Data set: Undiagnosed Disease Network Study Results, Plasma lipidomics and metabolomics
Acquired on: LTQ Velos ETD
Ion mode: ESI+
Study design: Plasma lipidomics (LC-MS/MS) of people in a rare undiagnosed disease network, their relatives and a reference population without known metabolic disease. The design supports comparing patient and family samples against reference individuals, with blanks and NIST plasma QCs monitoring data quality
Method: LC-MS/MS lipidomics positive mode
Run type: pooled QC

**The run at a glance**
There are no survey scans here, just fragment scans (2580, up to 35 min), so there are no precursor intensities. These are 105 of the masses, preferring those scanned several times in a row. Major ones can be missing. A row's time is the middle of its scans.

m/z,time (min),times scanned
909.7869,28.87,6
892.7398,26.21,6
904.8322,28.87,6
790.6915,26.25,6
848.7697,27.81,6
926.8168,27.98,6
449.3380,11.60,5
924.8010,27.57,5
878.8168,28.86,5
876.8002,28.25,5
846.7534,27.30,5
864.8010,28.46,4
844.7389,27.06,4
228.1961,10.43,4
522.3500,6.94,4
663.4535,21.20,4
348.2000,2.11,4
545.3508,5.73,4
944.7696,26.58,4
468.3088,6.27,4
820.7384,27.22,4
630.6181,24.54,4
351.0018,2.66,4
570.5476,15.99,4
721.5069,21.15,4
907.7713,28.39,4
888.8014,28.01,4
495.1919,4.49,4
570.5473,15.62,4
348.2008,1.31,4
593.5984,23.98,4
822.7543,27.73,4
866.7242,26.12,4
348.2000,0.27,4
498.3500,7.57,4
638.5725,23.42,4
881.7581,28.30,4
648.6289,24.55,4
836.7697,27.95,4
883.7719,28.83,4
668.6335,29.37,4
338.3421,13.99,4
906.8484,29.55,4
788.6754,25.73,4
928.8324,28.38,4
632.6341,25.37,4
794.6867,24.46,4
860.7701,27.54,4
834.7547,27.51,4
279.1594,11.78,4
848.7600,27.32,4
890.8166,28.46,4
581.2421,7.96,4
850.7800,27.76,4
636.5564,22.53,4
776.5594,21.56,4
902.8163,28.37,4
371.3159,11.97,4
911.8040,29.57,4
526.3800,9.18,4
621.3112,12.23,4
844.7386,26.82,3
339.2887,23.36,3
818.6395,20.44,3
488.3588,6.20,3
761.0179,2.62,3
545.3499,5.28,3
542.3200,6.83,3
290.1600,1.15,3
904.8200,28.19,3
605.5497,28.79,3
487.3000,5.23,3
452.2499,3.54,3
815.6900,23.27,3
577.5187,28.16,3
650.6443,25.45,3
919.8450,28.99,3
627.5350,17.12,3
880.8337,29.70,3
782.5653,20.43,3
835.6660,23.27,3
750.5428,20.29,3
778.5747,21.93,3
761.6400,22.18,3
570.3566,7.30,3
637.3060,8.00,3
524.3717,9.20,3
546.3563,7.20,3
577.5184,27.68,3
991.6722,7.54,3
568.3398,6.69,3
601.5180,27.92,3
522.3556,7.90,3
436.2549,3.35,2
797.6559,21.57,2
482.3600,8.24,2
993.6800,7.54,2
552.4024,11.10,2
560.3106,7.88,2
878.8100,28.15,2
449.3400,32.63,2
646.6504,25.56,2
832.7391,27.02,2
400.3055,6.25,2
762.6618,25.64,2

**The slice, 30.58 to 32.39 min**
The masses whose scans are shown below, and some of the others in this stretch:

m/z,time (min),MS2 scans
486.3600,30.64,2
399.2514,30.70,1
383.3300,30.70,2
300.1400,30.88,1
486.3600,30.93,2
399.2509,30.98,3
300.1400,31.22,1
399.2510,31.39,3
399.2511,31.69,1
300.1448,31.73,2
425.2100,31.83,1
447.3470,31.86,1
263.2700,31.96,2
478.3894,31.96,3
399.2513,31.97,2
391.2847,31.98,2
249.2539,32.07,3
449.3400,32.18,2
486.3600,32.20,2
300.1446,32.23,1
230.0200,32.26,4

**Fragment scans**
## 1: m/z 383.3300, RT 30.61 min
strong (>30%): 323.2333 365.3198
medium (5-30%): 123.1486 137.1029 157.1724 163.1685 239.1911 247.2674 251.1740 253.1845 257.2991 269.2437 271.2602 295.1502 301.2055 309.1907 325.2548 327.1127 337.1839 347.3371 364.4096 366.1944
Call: Ion formula probably C27H43O+.

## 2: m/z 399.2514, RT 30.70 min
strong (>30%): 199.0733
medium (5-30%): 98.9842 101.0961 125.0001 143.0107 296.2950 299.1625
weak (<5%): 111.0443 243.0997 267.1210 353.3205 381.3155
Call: [M+H]+ of C18H39O7P. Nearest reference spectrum Tri(butoxyethyl)phosphate, CCCCOCCOP(=O)(OCCOCCCC)OCCOCCCC; the fit is partial, so an isomer is as likely.

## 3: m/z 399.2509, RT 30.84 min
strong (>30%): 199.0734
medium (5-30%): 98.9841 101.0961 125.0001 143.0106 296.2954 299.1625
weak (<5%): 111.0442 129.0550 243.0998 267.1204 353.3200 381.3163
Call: C18H39O7P, [M+H]+: Tri(butoxyethyl)phosphate or an isomer (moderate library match). CCCCOCCOP(=O)(OCCOCCCC)OCCOCCCC

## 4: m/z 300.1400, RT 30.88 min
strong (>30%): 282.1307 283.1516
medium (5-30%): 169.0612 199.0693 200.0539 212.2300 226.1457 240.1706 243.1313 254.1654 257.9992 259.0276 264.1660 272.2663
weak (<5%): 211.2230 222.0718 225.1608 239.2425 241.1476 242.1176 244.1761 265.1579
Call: Mass differences fit H2O to 282.1307. Small ions: 169.0612 C7H9N2O3+.

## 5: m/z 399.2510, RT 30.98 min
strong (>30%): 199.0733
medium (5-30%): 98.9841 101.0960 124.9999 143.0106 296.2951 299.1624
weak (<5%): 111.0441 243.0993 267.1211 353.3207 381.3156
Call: Fragments: 299.1624 C12H28O6P+, 199.0733 C6H16O5P+, 143.0106 C2H8O5P+, 124.9999 C2H6O4P+, 101.0960 C6H13O+, 98.9841 H4O4P+. Formula C18H39O7P, ion [M+H]+. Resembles Tri(butoxyethyl)phosphate (CCCCOCCOP(=O)(OCCOCCCC)OCCOCCCC) but not peak for peak; possibly an isomer.

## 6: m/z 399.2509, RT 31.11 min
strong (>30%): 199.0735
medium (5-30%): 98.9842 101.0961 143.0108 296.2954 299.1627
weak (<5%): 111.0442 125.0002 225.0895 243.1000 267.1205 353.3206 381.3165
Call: Peaks explained: 299.1627 C12H28O6P+, 199.0735 C6H16O5P+. [M+H]+ of C18H39O7P. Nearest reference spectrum Tri(butoxyethyl)phosphate, CCCCOCCOP(=O)(OCCOCCCC)OCCOCCCC; the fit is partial, so an isomer is as likely.

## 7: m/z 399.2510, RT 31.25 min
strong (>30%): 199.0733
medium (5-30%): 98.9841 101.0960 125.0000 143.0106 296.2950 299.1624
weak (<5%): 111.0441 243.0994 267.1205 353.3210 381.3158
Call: Assigned ions: 299.1624 C12H28O6P+, 199.0733 C6H16O5P+, 143.0106 C2H8O5P+, 101.0960 C6H13O+. C18H39O7P, [M+H]+: Tri(butoxyethyl)phosphate or an isomer (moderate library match). C(COP(=O)(OCCOCCCC)OCCOCCCC)OCCCC

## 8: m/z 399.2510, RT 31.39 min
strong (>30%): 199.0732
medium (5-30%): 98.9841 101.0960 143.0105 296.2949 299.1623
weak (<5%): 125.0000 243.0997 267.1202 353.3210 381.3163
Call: Tentative: Tri(butoxyethyl)phosphate (C18H39O7P, [M+H]+), CCCCOCCOP(=O)(OCCOCCCC)OCCOCCCC, or a close isomer.

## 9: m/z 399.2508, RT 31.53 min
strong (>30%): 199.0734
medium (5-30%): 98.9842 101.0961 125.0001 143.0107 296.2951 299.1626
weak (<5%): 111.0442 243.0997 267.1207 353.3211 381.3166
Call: Level 3: C18H39O7P | [M+H]+ | Tri(butoxyethyl)phosphate or isomer | CCCCOCCOP(=O)(OCCOCCCC)OCCOCCCC

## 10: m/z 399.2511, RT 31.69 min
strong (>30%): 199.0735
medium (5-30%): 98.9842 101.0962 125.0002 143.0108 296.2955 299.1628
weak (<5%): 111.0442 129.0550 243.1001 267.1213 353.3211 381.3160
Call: Level 3: C18H39O7P | [M+H]+ | Tri(butoxyethyl)phosphate or isomer | O(CCOCCCC)P(=O)(OCCOCCCC)OCCOCCCC

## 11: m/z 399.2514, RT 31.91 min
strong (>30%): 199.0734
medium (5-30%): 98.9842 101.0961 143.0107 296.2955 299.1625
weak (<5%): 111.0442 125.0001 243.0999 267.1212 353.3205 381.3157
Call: Fragment formulas: 299.1625 C12H28O6P+, 199.0734 C6H16O5P+. Level 3: C18H39O7P | [M+H]+ | Tri(butoxyethyl)phosphate or isomer | CCCCOCCOP(=O)(OCCOCCCC)OCCOCCCC

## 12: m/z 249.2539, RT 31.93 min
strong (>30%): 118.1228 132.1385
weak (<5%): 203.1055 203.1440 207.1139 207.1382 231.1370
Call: Small ions: 132.1385 C7H18NO+, 118.1228 C6H16NO+.

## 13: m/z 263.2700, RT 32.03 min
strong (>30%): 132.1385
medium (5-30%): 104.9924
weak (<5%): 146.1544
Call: Ion formula probably C14H35N2O2+. Confidence 0.74.

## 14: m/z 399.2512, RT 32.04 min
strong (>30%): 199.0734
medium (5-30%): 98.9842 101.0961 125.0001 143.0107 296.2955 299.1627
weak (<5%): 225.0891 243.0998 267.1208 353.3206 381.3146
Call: Level 3: C18H39O7P | [M+H]+ | Tri(butoxyethyl)phosphate or isomer | CCCCOCCOP(=O)(OCCOCCCC)OCCOCCCC

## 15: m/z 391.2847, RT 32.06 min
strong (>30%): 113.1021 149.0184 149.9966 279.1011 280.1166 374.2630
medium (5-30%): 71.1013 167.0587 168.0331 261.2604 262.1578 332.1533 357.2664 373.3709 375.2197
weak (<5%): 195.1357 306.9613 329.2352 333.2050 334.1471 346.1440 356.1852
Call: Ion formula probably C24H39O4+. Some main peaks are unassigned, so the spectrum may be mixed.

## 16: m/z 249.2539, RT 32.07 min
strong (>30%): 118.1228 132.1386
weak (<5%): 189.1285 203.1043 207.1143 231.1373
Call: Small ions: 132.1386 C7H18NO+, 118.1228 C6H16NO+.

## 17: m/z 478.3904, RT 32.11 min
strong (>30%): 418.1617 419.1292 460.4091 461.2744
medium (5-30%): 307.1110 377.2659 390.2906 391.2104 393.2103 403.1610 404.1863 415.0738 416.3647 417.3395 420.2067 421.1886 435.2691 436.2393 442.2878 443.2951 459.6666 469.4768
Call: Ion formula probably C29H52NO4+. This scan alone may not settle the call.

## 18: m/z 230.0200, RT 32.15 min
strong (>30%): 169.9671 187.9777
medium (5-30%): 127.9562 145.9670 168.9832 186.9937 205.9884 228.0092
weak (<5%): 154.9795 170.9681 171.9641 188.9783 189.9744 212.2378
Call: Reads as inorganic or metal-containing ion. Confidence 0.80.

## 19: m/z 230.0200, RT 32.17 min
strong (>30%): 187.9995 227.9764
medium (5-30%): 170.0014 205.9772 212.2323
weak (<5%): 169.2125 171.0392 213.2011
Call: Reads as inorganic or metal-containing ion. This scan alone may not settle the call. Confidence 0.78.

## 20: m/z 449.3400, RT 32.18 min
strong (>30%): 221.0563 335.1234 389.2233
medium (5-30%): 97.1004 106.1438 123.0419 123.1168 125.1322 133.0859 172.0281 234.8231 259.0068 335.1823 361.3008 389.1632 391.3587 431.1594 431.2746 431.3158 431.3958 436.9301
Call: Ion formula probably C26H45N2O4+. This scan alone may not settle the call.

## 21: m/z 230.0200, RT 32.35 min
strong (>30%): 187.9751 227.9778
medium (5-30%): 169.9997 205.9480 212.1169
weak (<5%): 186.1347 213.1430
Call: Reads as inorganic or metal-containing ion. This scan alone may not settle the call. Confidence 0.78.

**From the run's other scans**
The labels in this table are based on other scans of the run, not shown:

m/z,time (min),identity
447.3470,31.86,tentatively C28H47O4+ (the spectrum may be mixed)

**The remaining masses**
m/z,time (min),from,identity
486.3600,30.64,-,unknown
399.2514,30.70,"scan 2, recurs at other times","tentatively Tri(butoxyethyl)phosphate or an isomer, C18H39O7P [M+H]+, usually a lab contaminant (perhaps background, or a peak's tail)"
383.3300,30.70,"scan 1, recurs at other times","tentatively C27H43O+ (perhaps background, or a peak's tail)"
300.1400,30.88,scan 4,unknown
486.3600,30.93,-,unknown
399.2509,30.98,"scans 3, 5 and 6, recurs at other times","tentatively Tri(butoxyethyl)phosphate or an isomer, C18H39O7P [M+H]+, usually a lab contaminant (perhaps background, or a peak's tail)"
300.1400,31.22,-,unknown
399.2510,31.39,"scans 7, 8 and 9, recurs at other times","tentatively Tri(butoxyethyl)phosphate or an isomer, C18H39O7P [M+H]+, usually a lab contaminant (perhaps background, or a peak's tail)"
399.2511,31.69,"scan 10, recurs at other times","tentatively Tri(butoxyethyl)phosphate or an isomer, C18H39O7P [M+H]+, usually a lab contaminant (perhaps background, or a peak's tail)"
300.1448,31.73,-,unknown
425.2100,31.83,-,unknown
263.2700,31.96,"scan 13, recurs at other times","tentatively C14H35N2O2+ (perhaps background, or a peak's tail)"
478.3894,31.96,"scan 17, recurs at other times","tentatively C29H52NO4+ (perhaps background, or a peak's tail)"
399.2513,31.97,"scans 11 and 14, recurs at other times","tentatively Tri(butoxyethyl)phosphate or an isomer, C18H39O7P [M+H]+, usually a lab contaminant (perhaps background, or a peak's tail)"
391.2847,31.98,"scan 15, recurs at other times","tentatively C24H39O4+ (the spectrum may be mixed) (perhaps background, or a peak's tail)"
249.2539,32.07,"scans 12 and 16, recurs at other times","unknown (perhaps background, or a peak's tail)"
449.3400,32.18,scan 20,tentatively C26H45N2O4+
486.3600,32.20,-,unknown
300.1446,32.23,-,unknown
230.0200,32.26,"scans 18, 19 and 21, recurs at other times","probably an inorganic or metal-containing ion (perhaps background, or a peak's tail)"